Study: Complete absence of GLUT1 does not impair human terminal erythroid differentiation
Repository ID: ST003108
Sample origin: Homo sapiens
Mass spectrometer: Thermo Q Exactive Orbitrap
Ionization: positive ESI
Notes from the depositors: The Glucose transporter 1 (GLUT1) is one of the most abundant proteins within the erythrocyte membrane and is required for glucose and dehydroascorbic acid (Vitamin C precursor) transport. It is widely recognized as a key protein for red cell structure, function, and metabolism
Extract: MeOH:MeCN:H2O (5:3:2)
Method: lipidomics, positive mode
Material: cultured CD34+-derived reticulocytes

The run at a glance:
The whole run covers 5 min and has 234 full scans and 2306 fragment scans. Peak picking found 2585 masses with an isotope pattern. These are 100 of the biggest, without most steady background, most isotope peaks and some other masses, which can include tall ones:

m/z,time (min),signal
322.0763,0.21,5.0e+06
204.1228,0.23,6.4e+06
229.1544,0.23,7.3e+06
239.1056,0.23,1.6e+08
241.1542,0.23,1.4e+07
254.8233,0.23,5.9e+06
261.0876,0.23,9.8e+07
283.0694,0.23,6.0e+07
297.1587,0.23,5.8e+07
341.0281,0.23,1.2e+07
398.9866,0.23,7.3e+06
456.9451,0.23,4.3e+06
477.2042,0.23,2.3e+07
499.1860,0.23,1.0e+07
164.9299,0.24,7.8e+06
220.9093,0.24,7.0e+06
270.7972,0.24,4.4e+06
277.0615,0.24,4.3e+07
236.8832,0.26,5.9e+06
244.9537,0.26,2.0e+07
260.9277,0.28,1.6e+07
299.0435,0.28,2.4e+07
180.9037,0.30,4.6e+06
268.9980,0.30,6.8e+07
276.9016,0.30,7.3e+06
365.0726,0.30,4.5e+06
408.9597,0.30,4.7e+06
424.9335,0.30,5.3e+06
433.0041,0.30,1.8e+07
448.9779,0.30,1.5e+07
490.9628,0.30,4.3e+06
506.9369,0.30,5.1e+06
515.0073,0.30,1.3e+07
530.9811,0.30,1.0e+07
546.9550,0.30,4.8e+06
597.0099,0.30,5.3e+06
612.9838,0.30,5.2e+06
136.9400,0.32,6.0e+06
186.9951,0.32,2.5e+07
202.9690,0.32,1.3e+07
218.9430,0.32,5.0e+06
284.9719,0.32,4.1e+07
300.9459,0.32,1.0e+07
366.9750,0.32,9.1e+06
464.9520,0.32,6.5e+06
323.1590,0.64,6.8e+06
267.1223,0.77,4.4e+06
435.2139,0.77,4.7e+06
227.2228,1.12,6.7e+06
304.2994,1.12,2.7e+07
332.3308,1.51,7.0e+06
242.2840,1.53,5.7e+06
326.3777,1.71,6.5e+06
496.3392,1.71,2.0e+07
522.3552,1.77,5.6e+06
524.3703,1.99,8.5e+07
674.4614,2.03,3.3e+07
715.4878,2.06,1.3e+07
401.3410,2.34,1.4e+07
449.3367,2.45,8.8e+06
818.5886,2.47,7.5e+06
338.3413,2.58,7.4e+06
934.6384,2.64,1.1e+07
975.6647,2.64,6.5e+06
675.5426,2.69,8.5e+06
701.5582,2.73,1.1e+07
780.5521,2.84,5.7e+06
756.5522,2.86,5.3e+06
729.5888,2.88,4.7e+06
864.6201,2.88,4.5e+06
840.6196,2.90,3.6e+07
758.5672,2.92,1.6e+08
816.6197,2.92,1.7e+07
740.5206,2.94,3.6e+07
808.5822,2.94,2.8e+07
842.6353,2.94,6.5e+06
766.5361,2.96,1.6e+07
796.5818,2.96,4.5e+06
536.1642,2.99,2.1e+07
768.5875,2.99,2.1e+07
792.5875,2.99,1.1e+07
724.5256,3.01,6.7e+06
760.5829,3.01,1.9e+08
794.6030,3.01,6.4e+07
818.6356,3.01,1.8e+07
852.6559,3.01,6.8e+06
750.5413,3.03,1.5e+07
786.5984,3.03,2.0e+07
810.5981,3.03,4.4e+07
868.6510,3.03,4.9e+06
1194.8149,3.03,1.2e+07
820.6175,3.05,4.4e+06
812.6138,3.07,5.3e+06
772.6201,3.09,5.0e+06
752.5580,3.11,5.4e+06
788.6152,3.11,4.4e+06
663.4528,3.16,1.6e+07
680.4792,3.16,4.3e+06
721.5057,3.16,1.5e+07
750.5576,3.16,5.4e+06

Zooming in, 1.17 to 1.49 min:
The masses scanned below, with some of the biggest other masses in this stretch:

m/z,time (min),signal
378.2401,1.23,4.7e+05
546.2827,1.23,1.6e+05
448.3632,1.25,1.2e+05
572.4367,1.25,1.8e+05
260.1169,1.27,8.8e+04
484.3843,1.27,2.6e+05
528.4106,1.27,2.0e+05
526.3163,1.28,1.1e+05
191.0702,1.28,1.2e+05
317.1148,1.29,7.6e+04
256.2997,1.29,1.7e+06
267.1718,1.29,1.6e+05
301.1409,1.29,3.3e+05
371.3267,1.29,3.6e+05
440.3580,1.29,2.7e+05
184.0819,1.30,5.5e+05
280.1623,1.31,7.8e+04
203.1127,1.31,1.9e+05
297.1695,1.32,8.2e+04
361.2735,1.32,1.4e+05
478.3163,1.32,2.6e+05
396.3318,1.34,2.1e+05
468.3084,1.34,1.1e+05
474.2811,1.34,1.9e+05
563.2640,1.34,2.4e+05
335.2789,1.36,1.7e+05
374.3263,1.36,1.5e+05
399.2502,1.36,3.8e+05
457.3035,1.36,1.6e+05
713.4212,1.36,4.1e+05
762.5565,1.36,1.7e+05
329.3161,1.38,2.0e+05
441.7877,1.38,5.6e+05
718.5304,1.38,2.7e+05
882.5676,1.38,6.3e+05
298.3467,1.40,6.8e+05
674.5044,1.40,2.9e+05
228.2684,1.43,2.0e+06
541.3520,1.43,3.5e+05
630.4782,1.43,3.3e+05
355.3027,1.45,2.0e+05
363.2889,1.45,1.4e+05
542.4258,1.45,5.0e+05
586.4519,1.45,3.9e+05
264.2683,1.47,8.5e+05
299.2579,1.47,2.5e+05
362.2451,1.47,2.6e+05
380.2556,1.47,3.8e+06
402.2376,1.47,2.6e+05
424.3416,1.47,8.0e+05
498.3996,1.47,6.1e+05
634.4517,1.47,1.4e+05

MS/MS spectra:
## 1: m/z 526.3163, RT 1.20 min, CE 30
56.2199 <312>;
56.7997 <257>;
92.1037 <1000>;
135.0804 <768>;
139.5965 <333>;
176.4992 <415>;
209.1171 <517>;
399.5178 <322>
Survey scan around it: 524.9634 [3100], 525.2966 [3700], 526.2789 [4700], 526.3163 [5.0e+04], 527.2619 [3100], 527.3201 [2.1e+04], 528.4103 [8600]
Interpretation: Ion formula probably C31H44NO6+. A better scan would help confirm this. Some main peaks are unassigned, so the spectrum may be mixed.

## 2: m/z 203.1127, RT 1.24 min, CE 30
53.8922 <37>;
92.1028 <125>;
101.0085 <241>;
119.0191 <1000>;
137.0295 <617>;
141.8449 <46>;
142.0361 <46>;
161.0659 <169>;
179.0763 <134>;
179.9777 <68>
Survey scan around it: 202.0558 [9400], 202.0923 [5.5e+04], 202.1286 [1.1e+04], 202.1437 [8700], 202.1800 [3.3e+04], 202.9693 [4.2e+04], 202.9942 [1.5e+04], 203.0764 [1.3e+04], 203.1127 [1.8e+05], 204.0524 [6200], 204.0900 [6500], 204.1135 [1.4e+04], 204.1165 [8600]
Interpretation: Reads as magnesium adduct ion (MgC8H19O4+). (p = 0.80)

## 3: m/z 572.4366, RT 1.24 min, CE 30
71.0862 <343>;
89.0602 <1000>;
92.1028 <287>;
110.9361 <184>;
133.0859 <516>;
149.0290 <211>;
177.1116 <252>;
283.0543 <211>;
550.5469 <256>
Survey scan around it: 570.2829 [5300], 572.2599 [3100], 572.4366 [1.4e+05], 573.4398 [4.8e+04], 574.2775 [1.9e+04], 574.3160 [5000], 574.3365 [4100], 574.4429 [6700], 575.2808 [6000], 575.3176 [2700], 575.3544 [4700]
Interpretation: Assigned ions: 133.0859 C6H13O3+, 89.0602 C4H9O2+, 71.0862 C5H11+. Ion formula probably C28H62NO10+. (p = 0.63).
Chance of each structure for C28H58O10 [M+NH4]+: CCCCCCCCCCOCCOCCOCCOCCOCCOCCOCCOCCOCCO: 0.42; something else: 0.58

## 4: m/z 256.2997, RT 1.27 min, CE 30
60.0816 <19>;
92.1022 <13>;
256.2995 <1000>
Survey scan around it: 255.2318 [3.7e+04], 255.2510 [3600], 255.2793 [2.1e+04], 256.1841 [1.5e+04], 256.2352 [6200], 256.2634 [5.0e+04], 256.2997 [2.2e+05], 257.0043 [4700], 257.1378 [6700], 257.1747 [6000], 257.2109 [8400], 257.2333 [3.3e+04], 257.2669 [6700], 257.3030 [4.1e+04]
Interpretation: The ion is C17H38N+. (p = 1.00). Likely class: Organonitrogen compounds.
Chance of each structure for C17H38N [M]+: Trimethyltetradecylammonium, CCCCCCCCCCCCCC[N+](C)(C)C: 0.16; something else: 0.84

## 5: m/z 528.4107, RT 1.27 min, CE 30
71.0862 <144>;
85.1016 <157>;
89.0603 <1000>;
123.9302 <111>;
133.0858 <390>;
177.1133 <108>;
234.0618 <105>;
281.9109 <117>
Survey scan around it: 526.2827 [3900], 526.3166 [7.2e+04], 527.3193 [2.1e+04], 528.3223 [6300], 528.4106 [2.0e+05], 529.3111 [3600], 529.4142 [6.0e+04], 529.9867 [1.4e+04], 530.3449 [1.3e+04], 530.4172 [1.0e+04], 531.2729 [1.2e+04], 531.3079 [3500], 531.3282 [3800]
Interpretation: Fragment formulas: 133.0858 C6H13O3+, 89.0603 C4H9O2+, 85.1016 C6H13+, 71.0862 C5H11+. Tentatively CCCCCCCCCCOCCOCCOCCOCCOCCOCCOCCOCCO or a related isomer (C26H54O9, [M+NH4]+). (p = 0.68)

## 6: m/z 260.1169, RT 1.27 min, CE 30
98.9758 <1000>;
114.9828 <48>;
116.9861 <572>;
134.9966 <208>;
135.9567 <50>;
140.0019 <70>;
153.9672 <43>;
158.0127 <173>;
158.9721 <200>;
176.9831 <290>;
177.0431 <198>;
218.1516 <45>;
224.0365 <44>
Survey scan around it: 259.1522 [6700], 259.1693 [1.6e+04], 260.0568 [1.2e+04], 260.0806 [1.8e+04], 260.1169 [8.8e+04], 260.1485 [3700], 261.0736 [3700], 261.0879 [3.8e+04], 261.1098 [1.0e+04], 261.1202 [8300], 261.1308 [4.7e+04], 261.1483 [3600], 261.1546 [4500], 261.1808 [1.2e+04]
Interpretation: Reads as calcium adduct ion (CaC10H22NO4+). (p = 0.93)

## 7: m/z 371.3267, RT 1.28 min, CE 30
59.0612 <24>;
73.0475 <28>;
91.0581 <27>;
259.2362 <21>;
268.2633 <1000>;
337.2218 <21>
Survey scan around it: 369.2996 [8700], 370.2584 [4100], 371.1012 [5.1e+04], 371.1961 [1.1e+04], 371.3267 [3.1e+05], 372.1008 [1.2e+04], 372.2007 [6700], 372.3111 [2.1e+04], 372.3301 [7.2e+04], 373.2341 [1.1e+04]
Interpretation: The ion is C21H43N2O3+. (p = 1.00)

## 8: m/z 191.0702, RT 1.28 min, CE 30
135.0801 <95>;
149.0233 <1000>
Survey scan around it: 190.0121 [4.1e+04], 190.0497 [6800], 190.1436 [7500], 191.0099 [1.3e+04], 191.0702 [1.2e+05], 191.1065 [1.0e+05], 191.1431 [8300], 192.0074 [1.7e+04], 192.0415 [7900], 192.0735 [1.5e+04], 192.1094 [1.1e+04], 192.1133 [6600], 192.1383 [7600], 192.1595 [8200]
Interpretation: Peaks explained: 149.0233 C8H5O3+, 135.0801 C9H11O+. The ion is C11H11O3+. (p = 0.96).
Chance of each structure for C11H12O4 [M+H-H2O]+: 2-propoxycarbonylbenzoic acid, CCCOC(=O)c1ccccc1C(=O)O: 0.34; something else: 0.66

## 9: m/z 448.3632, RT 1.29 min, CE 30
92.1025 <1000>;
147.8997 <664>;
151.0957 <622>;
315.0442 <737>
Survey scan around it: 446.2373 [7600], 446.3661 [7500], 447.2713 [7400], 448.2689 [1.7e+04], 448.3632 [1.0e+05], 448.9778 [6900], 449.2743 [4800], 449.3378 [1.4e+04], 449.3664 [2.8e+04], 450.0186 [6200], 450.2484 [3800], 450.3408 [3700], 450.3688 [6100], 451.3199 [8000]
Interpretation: The ion is C24H50NO6+. A better scan would help confirm this. Some main peaks are unassigned, so the spectrum may be mixed.

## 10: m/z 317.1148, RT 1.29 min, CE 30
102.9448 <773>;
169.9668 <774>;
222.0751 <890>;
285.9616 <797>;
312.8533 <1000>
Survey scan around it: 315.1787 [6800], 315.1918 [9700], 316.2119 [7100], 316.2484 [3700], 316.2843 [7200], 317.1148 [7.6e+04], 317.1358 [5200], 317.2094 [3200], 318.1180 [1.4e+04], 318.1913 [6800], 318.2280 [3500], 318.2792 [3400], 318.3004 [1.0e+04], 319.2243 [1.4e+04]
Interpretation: The ion is C16H22KO4+. This ion alone may not settle the call. Some main peaks are unassigned, so the spectrum may be mixed.

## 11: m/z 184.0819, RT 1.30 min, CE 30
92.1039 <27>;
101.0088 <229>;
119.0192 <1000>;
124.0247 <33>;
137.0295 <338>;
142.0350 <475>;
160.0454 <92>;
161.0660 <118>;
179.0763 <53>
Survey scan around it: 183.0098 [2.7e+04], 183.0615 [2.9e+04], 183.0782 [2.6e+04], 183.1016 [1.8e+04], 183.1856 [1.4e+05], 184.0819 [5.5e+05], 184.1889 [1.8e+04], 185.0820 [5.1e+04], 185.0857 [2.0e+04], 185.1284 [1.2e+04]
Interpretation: Reads as magnesium adduct ion (MgC7H14NO3+). (p = 0.67)

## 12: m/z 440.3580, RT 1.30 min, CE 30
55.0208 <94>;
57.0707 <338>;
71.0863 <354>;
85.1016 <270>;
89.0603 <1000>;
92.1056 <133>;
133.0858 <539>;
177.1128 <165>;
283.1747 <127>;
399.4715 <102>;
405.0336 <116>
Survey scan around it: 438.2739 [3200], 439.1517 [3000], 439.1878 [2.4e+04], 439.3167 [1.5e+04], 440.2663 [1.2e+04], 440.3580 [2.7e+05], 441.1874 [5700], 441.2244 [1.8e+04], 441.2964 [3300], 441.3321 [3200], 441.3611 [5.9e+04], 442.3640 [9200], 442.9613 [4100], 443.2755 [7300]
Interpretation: Peaks explained: 133.0858 C6H13O3+, 89.0603 C4H9O2+, 71.0863 C5H11+. Tentatively CCCCCCCCCCOCCOCCOCCOCCOCCOCCO or a related isomer (C22H46O7, [M+NH4]+). (p = 0.61)

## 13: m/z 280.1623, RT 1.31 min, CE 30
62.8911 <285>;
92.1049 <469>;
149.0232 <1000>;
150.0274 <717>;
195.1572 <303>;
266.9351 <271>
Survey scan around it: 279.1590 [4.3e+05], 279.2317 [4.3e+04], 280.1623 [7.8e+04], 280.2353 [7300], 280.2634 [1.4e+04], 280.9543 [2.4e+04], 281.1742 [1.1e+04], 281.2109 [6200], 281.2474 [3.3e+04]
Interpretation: The ion is C16H23O4+. The selected precursor is its M+1 isotope peak.

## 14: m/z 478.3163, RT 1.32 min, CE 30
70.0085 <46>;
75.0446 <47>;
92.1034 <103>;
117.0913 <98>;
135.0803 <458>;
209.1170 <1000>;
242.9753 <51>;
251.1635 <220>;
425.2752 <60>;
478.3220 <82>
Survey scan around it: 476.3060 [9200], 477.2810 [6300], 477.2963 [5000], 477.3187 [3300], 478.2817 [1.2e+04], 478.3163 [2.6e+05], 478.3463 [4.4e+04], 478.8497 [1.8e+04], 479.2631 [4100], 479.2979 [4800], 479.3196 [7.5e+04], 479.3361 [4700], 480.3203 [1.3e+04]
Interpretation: Fragment formulas: 209.1170 C12H17O3+, 135.0803 C9H11O+. Tentatively CC(C)OCC(O)COc1ccc(C(C)(C)c2ccc(OCC(O)COC(C)C)cc2)cc1 (C27H40O6, [M+NH4]+). (p = 0.60).
Chance of each structure for C27H40O6 [M+NH4]+: CC(C)OCC(O)COc1ccc(C(C)(C)c2ccc(OCC(O)COC(C)C)cc2)cc1: 0.60; something else: 0.40

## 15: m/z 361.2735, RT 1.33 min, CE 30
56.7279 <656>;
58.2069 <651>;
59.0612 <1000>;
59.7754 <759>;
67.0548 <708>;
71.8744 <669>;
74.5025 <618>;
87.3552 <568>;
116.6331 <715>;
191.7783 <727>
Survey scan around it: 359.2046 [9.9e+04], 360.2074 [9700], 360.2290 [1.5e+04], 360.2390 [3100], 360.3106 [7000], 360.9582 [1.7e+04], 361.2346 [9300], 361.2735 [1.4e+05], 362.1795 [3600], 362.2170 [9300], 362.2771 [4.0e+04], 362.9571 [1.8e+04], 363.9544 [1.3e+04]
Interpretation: Ion formula probably C23H37O3+. Some main peaks are unassigned, so the spectrum may be mixed.

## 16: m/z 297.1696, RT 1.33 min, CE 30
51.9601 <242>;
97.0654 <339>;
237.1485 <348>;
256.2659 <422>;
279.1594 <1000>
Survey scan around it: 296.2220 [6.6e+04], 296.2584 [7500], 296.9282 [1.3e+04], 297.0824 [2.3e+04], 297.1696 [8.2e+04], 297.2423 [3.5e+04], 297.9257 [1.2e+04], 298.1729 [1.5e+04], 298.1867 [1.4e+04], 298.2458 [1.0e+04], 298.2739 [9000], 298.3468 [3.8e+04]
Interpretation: Neutral losses: H2O to 279.1594, C2H4O2 to 237.1485. Ion formula probably C16H25O5+. (p = 0.58) The spectrum may be mixed.
Chance of each structure for C16H24O5 [M+H]+: 2-(2-carboxyethyl)-5-heptyl-4-methylfuran-3-carboxylic acid, CCCCCCCc1oc(CCC(=O)O)c(C(=O)O)c1C: 0.13; 3,4-dimethyl-5-carboxybutyl-2-furanpentanoic acid, Cc1c(CCCCC(=O)O)oc(CCCCC(=O)O)c1C: 0.03; something else: 0.84

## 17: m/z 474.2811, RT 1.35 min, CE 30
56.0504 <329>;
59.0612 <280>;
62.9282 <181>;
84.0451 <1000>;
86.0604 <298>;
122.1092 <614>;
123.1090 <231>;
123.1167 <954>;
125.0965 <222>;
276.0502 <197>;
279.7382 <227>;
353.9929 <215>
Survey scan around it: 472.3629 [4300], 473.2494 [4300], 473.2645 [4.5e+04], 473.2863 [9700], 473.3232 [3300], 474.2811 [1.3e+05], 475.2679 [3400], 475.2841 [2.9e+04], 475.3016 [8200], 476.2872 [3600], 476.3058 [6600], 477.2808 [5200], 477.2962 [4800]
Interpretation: Tentative formulas, best first: C22H40N3O8+, score 0.48. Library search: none.

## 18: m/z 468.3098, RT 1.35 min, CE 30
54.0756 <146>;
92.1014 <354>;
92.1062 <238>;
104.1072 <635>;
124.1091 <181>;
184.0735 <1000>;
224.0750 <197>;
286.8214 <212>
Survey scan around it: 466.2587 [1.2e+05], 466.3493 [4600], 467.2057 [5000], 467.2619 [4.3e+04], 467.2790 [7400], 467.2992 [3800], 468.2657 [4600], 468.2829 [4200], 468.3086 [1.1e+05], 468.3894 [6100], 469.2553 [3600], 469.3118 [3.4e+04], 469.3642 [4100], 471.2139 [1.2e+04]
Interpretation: Peaks explained: 184.0735 C5H15NO4P+, 104.1072 C5H14NO+. Lipid: LPC 14:0 (C22H46NO7P, [M+H]+). The spectrum gives chain length, not branching or attachment site.

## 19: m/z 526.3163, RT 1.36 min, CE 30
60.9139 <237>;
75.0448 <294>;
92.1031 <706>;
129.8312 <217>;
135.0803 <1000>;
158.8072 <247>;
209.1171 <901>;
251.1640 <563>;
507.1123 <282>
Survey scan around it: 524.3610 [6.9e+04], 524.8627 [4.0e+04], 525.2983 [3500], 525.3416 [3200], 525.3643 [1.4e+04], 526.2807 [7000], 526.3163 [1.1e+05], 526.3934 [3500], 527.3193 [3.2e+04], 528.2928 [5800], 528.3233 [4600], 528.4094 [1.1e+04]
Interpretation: Assigned product ions: 251.1640 C15H23O3+, 209.1171 C12H17O3+, 135.0803 C9H11O+. Likely formula C31H40O6 ([M+NH4]+, ion C31H44NO6+). (p = 0.88).
Chance of each structure for C31H40O6 [M+NH4]+: CC(C)OCC(O)COc1ccc(C(C)(C)c2ccc(OCC(O)COCc3ccccc3)cc2)cc1 (in silico): 0.21; something else: 0.79

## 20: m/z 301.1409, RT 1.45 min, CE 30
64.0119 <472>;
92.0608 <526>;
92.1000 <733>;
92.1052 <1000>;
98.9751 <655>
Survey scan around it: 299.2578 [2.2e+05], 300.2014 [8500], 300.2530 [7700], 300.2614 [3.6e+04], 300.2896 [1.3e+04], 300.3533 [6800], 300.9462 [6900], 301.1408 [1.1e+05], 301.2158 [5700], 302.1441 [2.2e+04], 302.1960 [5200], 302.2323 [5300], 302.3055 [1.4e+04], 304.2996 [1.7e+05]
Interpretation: Ion formula probably C16H22NaO4+. Some main peaks are unassigned, so the spectrum may be mixed.

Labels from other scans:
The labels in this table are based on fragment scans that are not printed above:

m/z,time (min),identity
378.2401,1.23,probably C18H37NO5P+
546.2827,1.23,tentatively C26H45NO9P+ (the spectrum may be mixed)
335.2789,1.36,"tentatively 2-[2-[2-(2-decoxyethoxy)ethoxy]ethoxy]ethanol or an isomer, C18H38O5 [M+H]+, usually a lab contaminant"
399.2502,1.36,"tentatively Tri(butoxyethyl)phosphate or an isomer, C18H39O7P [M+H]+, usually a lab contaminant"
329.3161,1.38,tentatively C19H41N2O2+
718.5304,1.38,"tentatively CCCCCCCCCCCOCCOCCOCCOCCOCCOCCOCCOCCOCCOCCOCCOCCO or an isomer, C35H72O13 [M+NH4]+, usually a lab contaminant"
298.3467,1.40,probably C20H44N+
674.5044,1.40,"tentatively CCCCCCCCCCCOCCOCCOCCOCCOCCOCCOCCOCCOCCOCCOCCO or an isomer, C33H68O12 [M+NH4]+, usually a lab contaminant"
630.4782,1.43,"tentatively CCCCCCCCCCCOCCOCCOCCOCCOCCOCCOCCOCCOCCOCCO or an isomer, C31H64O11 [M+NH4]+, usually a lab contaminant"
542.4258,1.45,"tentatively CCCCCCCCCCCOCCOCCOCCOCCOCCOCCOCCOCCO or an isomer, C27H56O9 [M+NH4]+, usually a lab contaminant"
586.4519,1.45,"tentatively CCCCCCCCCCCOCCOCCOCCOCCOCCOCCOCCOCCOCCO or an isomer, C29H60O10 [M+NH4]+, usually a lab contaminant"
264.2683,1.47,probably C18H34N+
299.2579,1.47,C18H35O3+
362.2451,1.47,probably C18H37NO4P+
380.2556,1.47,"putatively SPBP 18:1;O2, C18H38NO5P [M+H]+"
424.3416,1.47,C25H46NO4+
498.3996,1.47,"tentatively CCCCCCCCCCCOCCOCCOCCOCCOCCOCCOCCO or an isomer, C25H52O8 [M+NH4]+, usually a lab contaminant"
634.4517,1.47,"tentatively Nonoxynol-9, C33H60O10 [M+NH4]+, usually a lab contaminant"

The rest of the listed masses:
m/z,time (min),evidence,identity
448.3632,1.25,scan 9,probably C24H50NO6+ (the spectrum may be mixed)
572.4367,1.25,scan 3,"tentatively C28H62NO10+, in a PEG-type series, so probably a contaminant"
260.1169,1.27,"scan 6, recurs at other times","probably a calcium adduct ion (perhaps background, or a peak's tail)"
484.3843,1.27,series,"likely a PEG-type polymer or detergent, one of a series with steps of C2H4O"
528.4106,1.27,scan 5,"tentatively CCCCCCCCCCOCCOCCOCCOCCOCCOCCOCCOCCO or an isomer, C26H54O9 [M+NH4]+, usually a lab contaminant"
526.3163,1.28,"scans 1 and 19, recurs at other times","probably C31H40O6 [M+NH4]+ (perhaps background, or a peak's tail)"
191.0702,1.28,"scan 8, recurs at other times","C11H11O3+ (perhaps background, or a peak's tail)"
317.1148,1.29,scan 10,probably C16H22KO4+ (the spectrum may be mixed)
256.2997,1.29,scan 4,C17H38N+
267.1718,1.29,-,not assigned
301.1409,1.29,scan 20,tentatively C16H22NaO4+ (the spectrum may be mixed)
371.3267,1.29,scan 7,C21H43N2O3+
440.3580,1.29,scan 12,"tentatively CCCCCCCCCCOCCOCCOCCOCCOCCOCCO or an isomer, C22H46O7 [M+NH4]+, usually a lab contaminant"
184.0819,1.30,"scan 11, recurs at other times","probably a magnesium adduct ion (perhaps background, or a peak's tail)"
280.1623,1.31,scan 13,perhaps an isotope peak of C16H23O4+
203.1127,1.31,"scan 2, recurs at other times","probably a magnesium adduct ion (perhaps background, or a peak's tail)"
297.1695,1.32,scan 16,tentatively C16H25O5+ (the spectrum may be mixed)
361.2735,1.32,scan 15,tentatively C23H37O3+ (the spectrum may be mixed)
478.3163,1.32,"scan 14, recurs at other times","tentatively CC(C)OCC(O)COc1ccc(C(C)(C)c2ccc(OCC(O)COC(C)C)cc2)cc1, C27H40O6 [M+NH4]+, usually a lab contaminant (perhaps background, or a peak's tail)"
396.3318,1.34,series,"likely a PEG-type polymer or detergent, one of a series with steps of C2H4O"
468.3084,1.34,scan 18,"LPC 14:0, C22H46NO7P [M+H]+"
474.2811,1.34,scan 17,not assigned
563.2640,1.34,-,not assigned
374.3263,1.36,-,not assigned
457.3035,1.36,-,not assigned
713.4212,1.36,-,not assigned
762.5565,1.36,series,"likely a PEG-type polymer or detergent, one of a series with steps of C2H4O"
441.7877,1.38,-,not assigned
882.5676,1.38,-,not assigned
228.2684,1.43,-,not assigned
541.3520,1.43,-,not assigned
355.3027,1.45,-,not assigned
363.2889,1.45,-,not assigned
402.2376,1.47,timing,probably [M+Na]+ of the molecule that gives 380.2556 (putatively SPBP 18:1;O2)

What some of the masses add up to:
- At 1.47 min, 2 masses probably come from one molecule, putatively SPBP 18:1;O2 (C18H38NO5P): 380.2556 [M+H]+ and 402.2376 [M+Na]+.